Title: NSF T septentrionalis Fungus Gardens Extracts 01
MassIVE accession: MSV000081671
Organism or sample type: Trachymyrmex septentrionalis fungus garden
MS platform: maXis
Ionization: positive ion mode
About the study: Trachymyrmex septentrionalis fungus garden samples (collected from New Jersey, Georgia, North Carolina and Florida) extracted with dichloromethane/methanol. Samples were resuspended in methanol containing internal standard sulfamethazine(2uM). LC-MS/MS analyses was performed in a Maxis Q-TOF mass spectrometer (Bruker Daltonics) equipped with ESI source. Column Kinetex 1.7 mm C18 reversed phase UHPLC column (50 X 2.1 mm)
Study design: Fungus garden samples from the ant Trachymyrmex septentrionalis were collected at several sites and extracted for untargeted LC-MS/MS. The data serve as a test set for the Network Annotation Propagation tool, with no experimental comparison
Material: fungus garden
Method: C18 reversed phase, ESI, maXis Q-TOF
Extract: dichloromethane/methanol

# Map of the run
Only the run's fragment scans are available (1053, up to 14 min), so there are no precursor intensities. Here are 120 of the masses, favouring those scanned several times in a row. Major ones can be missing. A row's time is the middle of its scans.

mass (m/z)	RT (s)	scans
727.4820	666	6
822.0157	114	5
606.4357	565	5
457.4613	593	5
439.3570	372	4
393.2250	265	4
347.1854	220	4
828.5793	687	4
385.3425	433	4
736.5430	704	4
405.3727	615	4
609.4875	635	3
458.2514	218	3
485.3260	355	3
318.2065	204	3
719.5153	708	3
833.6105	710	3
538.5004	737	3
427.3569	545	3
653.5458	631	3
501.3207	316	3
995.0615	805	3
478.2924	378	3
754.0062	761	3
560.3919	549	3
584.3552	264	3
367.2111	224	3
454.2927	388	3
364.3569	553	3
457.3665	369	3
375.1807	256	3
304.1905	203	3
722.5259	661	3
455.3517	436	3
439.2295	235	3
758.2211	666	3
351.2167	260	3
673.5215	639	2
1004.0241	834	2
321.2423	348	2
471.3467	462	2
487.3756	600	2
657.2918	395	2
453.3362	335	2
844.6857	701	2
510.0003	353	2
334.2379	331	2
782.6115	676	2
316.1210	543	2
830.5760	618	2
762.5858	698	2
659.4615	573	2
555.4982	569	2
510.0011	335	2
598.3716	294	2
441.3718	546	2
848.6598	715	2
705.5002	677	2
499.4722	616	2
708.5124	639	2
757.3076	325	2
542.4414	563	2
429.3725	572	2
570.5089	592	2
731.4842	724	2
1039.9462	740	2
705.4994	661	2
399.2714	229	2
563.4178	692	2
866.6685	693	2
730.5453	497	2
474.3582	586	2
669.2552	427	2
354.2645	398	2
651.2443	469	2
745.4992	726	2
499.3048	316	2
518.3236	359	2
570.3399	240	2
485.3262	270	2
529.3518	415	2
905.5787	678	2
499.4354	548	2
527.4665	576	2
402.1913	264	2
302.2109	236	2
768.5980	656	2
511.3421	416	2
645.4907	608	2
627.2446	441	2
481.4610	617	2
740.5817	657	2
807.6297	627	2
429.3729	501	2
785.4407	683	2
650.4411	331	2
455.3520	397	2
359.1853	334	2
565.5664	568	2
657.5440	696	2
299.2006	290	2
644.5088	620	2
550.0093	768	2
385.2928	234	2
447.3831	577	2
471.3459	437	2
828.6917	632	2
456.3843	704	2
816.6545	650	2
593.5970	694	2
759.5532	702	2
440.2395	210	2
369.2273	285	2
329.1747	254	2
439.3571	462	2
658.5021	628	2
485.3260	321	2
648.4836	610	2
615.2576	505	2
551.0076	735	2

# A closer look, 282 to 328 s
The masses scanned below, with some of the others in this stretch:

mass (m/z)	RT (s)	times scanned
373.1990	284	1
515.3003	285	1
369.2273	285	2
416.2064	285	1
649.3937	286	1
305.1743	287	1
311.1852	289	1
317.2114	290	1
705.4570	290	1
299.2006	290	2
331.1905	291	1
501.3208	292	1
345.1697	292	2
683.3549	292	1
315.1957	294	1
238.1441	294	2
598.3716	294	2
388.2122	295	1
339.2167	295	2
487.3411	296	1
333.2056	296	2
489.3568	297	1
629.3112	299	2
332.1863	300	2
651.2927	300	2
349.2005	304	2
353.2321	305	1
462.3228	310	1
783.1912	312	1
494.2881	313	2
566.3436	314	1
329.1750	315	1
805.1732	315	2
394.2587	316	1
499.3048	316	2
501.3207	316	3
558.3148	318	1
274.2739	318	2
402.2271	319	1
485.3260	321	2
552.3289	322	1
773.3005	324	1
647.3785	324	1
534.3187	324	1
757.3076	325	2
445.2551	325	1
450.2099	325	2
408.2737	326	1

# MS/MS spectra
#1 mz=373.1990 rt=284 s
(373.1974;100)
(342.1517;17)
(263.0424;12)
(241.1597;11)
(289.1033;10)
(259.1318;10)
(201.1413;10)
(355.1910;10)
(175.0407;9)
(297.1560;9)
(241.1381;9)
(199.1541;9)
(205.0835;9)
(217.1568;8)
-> Best ion formula, uncertain: C20H30NaO5+. This scan alone may not settle the call.

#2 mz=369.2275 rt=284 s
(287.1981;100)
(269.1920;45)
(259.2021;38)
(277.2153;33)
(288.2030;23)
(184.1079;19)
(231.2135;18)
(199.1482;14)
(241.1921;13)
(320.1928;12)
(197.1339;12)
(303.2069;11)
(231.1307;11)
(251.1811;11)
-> Best ion formula, uncertain: C20H33O6+. This scan alone may not settle the call.

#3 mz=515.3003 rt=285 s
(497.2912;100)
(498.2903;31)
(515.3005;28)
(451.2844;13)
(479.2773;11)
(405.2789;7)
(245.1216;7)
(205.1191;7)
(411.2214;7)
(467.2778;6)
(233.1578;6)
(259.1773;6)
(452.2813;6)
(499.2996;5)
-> Tentatively Cucurbitacin I, CC(C)(O)C=CC(=O)C(C)(O)C1C(O)CC2(C)C3CC=C4C(C=C(O)C(=O)C4(C)C)C3(C)C(=O)CC12C (C30H42O7, [M+H]+).
Structure candidates for C30H42O7 [M+H]+, most likely first: 0.56 Cucurbitacin I, CC(C)(O)C=CC(=O)C(C)(O)C1C(O)CC2(C)C3CC=C4C(C=C(O)C(=O)C4(C)C)C3(C)C(=O)CC12C; 0.30 Pseudolarolide F, CC1CC2(CC(C)C3C(CC4(C)CCCC5C6=CC(O)(CCC34C)OC6=CC(=O)OC5(C)C)O2)OC1=O; 0.14 something else
Peak formulas, by exact mass: 405.2789 C28H37O2+ loss of C2H6O5; 451.2844 C29H39O4+ loss of CH2O2 + H2O; 467.2778 C29H39O5+ loss of CH4O2; 479.2773 C30H39O5+ loss of 2 H2O; 497.2912 C30H41O6+ loss of H2O; 515.3005 C30H43O7+ precursor

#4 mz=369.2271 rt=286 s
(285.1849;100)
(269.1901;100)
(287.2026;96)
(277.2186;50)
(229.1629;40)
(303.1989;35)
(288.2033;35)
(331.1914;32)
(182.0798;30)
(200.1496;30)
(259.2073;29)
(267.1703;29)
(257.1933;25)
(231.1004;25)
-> Likely formula C20H32O6 ([M+H]+, ion C20H33O6+).

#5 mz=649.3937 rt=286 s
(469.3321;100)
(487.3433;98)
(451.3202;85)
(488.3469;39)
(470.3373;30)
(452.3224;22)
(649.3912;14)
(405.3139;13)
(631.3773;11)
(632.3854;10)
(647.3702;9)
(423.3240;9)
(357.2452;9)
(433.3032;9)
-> Likely formula C36H56O10 ([M+H]+, ion C36H57O10+).
Peak formulas, by exact mass: 405.3139 C29H41O+; 423.3240 C29H43O2+; 451.3202 C30H43O3+ loss of C6H14O7; 469.3321 C30H45O4+ loss of C6H12O6; 487.3433 C30H47O5+ loss of C6H10O5; 649.3912 C36H57O10+ precursor

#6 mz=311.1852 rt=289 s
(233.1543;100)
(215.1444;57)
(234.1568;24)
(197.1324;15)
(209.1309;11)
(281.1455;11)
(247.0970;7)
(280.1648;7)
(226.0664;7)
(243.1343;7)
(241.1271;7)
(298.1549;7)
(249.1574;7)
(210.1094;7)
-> Likely formula C17H26O5 ([M+H]+, ion C17H27O5+).
Peak formulas, by exact mass: 197.1324 C15H17+; 233.1543 C15H21O2+ loss of C2H6O3

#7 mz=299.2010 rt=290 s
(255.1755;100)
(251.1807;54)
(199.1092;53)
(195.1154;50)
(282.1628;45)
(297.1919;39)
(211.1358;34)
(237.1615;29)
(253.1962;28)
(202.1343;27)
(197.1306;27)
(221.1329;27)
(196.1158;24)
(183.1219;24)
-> Best ion formula, uncertain: C20H27O2+. This scan alone may not settle the call. Some main peaks are unassigned, so the spectrum may be mixed.

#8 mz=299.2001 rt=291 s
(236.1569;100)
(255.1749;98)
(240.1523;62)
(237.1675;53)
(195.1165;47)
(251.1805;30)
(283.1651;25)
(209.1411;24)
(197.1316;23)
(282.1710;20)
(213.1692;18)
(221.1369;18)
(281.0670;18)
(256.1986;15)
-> Best ion formula, uncertain: C20H27O2+.

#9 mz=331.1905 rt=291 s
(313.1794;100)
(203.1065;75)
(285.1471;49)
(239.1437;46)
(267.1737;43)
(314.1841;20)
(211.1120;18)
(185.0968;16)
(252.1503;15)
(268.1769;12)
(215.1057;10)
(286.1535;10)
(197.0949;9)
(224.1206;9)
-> The ion is C20H27O4+. Class: Prenol lipids.
Peak formulas, by exact mass: 185.0968 C13H13O+ loss of C7H14O3; 197.0949 C14H13O+ loss of C6H14O3; 203.1065 C13H15O2+ loss of C7H12O2; 211.1120 C15H15O+ loss of C5H12O3; 215.1057 C14H15O2+ loss of C6H12O2; 239.1437 C17H19O+ loss of C3H8O3; 252.1503 C18H20O+•; 267.1737 C19H23O+ loss of CH2O2 + H2O; 285.1471 C18H21O3+ loss of C2H6O; 313.1794 C20H25O3+ loss of H2O

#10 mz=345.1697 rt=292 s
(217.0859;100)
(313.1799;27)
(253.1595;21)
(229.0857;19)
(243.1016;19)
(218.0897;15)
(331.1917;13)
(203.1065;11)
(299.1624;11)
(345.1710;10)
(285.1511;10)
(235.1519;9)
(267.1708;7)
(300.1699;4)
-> Likely formula C20H24O5 ([M+H]+, ion C20H25O5+). Class: Prenol lipids.
Structure candidates for C20H24O5 [M+H]+, most likely first: 0.14 CC(C(=O)O)c1ccc2c(c1)C(=O)CC1C(C)(C(=O)O)CCCC21C (in silico); 0.05 CC1(C(=O)O)CCCC2(C)C3=C(CCC12)C(=O)C1=C(CC3)C(=O)OC1; 0.81 something else
Peak formulas, by exact mass: 203.1065 C13H15O2+ loss of C7H10O3; 217.0859 C13H13O3+ loss of C7H12O2; 229.0857 C14H13O3+ loss of C6H12O2; 243.1016 C15H15O3+ loss of C5H10O2; 253.1595 C18H21O+ loss of C2H4O4; 299.1624 C19H23O3+ loss of CH2O2; 345.1710 C20H25O5+ precursor

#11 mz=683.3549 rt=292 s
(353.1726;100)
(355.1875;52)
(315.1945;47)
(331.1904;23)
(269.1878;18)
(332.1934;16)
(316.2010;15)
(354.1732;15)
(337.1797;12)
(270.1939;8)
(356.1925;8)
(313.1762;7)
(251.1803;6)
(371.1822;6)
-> Best ion formula, uncertain: C40H52NaO8+.
Peak formulas, by exact mass: 251.1803 C19H23+; 269.1878 C17H26NaO+; 313.1762 C18H26NaO3+; 315.1945 C20H27O3+; 316.2010 C18H29NaO3+•; 331.1904 C20H27O4+; 337.1797 C22H25O3+; 353.1726 C20H26NaO4+; 355.1875 C20H28NaO4+; 371.1822 C20H28NaO5+

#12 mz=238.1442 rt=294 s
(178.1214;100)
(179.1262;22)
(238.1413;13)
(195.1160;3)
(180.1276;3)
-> The ion is C13H20NO3+. This scan alone may not settle the call.

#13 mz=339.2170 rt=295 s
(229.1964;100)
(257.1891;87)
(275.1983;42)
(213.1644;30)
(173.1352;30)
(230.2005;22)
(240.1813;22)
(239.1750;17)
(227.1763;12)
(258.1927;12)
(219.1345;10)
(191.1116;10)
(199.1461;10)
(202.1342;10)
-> Best ion formula, uncertain: C19H31O5+.

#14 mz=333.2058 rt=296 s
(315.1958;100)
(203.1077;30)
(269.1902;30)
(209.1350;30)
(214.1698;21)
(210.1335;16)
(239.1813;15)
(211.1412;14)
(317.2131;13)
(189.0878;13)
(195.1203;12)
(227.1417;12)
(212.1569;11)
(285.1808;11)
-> Tentatively Marrubiin, CC1CC2OC(=O)C3(C)CCCC(C)(C23)C1(O)CCc1ccoc1 (C20H28O4, [M+H]+).

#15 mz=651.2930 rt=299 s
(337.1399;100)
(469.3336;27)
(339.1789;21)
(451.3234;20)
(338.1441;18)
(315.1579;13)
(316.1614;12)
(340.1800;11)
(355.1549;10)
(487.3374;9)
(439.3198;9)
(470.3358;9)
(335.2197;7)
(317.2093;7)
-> Best ion formula, uncertain: C38H44NaO8+. This scan alone may not settle the call.
Peak formulas, by exact mass: 335.2197 C18H32NaO4+; 337.1399 C19H22NaO4+; 340.1800 C23H25NaO+•; 355.1549 C21H23O5+

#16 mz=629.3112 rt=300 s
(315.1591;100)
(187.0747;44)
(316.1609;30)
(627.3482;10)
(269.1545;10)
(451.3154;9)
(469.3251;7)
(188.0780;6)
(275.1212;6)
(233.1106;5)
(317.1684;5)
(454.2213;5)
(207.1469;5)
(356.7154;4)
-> Best ion formula, uncertain: C38H45O8+. Another ion of the same compound would help confirm this.
Peak formulas, by exact mass: 187.0747 C12H11O2+; 269.1545 C18H21O2+; 315.1591 C19H23O4+

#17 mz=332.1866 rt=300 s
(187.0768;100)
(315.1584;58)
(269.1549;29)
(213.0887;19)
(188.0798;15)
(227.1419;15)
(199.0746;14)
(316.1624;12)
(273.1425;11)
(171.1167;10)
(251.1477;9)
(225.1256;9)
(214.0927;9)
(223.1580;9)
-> Likely formula C19H22O4 ([M+NH4]+, ion C19H26NO4+).

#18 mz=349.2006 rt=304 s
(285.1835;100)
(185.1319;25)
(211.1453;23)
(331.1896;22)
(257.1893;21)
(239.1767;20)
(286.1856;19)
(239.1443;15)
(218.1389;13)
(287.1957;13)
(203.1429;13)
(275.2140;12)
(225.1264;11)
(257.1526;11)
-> Likely formula C20H28O5 ([M+H]+, ion C20H29O5+).
Peak formulas, by exact mass: 185.1319 C14H17+ loss of C6H12O5; 203.1429 C14H19O+ loss of C6H10O4; 257.1526 C17H21O2+ loss of C3H8O3; 257.1893 C18H25O+ loss of C2H4O4; 285.1835 C19H25O2+ loss of CH2O2 + H2O; 331.1896 C20H27O4+ loss of H2O

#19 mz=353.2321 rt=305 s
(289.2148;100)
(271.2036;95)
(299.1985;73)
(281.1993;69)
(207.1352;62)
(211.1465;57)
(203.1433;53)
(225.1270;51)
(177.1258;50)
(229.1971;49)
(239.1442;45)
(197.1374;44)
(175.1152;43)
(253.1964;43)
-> The ion is C20H33O5+. Some main peaks are unassigned, so the spectrum may be mixed.

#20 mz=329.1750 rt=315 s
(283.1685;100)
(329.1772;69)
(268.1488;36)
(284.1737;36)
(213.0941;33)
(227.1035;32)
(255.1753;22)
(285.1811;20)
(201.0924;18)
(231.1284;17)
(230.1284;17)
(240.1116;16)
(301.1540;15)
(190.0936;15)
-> Losses from the precursor: CH2O2 to 283.1685, C2H2O3 to 255.1753.

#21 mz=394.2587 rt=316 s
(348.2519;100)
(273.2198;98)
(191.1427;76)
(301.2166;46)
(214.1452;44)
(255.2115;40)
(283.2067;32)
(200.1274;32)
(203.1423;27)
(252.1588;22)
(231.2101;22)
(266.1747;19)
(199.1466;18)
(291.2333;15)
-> Likely formula C22H35NO5 ([M+H]+, ion C22H36NO5+).
Peak formulas, by exact mass: 191.1427 C13H19O+; 200.1274 C10H18NO3+ loss of C12H18O2; 203.1423 C14H19O+ loss of C8H17NO4; 231.2101 C17H27+ loss of C5H9NO5; 252.1588 C14H22NO3+ loss of C8H14O2; 255.2115 C19H27+ loss of C3H9NO5; 266.1747 C15H24NO3+ loss of C7H12O2; 273.2198 C19H29O+ loss of C3H7NO4; 283.2067 C20H27O+; 301.2166 C20H29O2+ loss of C2H7NO3; 348.2519 C21H34NO3+ loss of CH2O2

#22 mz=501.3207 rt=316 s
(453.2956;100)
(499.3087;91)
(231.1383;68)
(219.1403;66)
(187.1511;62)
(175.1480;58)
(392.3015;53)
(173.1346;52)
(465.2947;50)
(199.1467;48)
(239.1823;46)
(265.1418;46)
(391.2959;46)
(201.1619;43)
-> The ion is C30H45O6+.

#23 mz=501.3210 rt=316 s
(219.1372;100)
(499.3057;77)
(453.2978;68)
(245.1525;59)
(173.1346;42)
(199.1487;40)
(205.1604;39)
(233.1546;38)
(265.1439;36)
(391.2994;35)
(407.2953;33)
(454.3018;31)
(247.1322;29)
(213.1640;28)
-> The ion is C30H45O6+. This scan alone may not settle the call.
Peak formulas, by exact mass: 199.1487 C15H19+; 213.1640 C16H21+; 219.1372 C14H19O2+; 245.1525 C16H21O2+; 247.1322 C15H19O3+; 265.1439 C15H21O4+; 391.2994 C28H39O+ loss of C2H6O5; 407.2953 C28H39O2+ loss of C2H6O4; 453.2978 C29H41O4+ loss of CH4O2

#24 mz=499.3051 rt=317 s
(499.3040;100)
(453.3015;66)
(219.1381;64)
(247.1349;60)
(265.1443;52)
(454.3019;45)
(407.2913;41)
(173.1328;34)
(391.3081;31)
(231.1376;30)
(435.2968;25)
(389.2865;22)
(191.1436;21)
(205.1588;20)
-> The ion is C30H43O6+.

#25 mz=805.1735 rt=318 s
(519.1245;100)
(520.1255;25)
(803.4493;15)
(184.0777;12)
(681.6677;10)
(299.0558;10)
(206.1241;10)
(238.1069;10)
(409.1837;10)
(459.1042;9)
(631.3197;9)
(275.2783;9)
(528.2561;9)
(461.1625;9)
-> Best ion formula, uncertain: C41H34NaO16+. This scan alone may not settle the call.
Peak formulas, by exact mass: 299.0558 C16H11O6+; 459.1042 C24H20NaO8+

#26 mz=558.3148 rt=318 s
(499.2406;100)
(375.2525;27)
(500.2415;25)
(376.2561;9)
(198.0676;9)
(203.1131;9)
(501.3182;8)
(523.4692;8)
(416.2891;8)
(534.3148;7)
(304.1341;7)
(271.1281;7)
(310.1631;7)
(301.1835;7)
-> Best ion formula, uncertain: C26H50NNaO8P+. Another ion of the same compound would help confirm this.
Peak formulas, by exact mass: 375.2525 C23H35O4+; 416.2891 C20H44NNaO4P+ loss of C6H6O4; 499.2406 C23H41NaO8P+ loss of C3H9N

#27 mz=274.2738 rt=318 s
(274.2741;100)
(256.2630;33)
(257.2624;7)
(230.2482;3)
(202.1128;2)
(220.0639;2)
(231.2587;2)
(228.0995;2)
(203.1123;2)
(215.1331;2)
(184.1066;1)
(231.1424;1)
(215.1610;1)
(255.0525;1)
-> Likely formula C16H35NO2 ([M+H]+, ion C16H36NO2+). This scan alone may not settle the call.
Structure candidates for C16H35NO2 [M+H]+, most likely first: 0.16 Lauryldiethanolamine, CCCCCCCCCCCCN(CCO)CCO; 0.84 something else
Peak formulas, by exact mass: 230.2482 C14H32NO+ loss of C2H4O; 256.2630 C16H34NO+ loss of H2O; 274.2741 C16H36NO2+ precursor

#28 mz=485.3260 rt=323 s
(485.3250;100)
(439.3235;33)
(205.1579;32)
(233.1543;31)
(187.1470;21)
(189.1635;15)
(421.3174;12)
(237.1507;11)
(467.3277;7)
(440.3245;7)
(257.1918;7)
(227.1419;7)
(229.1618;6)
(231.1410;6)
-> Likely formula C30H44O5 ([M+H]+, ion C30H45O5+).

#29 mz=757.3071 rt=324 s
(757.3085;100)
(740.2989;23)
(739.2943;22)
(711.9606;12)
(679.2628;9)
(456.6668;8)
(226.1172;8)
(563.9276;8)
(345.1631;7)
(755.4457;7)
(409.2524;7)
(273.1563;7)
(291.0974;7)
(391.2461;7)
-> Losses from the precursor: H2O to 739.2943, C6H6 to 679.2628.

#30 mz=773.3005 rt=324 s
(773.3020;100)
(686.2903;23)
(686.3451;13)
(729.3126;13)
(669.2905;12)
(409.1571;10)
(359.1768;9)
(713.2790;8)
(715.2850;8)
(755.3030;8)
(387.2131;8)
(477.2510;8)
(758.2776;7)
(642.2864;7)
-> Losses from the precursor: CO2 to 729.3126, C2H4O2 to 713.2790.

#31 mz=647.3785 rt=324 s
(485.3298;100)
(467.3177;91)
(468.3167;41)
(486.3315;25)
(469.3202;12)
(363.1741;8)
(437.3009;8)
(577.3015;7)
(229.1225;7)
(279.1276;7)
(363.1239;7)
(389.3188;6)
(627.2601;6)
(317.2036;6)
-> The ion is C36H55O10+.

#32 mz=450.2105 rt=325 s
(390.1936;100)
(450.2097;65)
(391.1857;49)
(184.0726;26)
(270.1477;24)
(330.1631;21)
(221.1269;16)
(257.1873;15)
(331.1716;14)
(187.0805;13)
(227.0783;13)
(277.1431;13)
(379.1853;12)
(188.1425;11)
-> Losses from the precursor: C6H12O6 to 270.1477.

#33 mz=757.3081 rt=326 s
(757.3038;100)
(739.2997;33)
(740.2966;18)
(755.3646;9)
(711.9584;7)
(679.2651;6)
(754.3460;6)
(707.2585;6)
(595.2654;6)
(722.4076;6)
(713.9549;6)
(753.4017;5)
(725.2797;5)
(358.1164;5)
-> Losses from the precursor: H2O to 739.2997, CH4O to 725.2797.

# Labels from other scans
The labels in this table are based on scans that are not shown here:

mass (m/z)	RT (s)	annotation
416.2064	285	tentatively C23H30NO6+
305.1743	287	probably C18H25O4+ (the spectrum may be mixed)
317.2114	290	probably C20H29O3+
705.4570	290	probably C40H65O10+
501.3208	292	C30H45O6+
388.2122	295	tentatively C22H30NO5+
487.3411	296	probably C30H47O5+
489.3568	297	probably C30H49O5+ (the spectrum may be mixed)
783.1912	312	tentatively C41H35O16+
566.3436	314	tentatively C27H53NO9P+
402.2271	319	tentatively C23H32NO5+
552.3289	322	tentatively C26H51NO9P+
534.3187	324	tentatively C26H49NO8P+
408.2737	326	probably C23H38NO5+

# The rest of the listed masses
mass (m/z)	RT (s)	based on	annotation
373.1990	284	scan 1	tentatively C20H30NaO5+
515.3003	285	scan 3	tentatively Cucurbitacin I, C30H42O7 [M+H]+
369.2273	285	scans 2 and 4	probably C20H32O6 [M+H]+
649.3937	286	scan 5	probably C36H56O10 [M+H]+
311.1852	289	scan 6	probably C17H26O5 [M+H]+
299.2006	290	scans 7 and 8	tentatively C20H27O2+ (the spectrum may be mixed)
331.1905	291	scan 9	C20H27O4+
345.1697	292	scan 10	probably C20H24O5 [M+H]+
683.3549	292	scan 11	tentatively C40H52NaO8+
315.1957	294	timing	probably [M+H-H2O]+ of the molecule that gives 333.2056 (tentatively Marrubiin)
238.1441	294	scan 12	probably C13H20NO3+
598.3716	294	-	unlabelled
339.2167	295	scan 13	tentatively C19H31O5+
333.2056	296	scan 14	tentatively Marrubiin, C20H28O4 [M+H]+
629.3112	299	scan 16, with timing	probably [2M+H]+ of the molecule that gives 332.1863 (C19H22O4)
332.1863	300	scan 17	probably C19H22O4 [M+NH4]+
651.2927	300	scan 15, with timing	probably [2M+Na]+ of the molecule that gives 332.1863 (C19H22O4)
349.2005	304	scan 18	probably C20H28O5 [M+H]+
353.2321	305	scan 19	probably C20H33O5+ (the spectrum may be mixed)
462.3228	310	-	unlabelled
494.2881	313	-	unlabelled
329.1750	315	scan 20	unlabelled
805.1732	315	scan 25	tentatively C41H34NaO16+
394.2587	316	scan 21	probably C22H35NO5 [M+H]+
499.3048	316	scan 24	probably C30H43O6+
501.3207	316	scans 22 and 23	probably C30H45O6+
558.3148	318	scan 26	tentatively C26H50NNaO8P+
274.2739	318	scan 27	probably C16H35NO2 [M+H]+
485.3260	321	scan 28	probably C30H44O5 [M+H]+
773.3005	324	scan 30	unlabelled
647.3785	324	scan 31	probably C36H55O10+
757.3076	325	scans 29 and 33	unlabelled
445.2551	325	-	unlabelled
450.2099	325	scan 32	unlabelled

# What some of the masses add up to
- At 296 s, 2 masses probably come from one molecule, tentatively Marrubiin (C20H28O4): 333.2056 [M+H]+ and 315.1957 [M+H-H2O]+.
- At 300 s, 3 masses probably come from one molecule, C19H22O4: 332.1863 [M+NH4]+, 629.3112 [2M+H]+ and 651.2927 [2M+Na]+.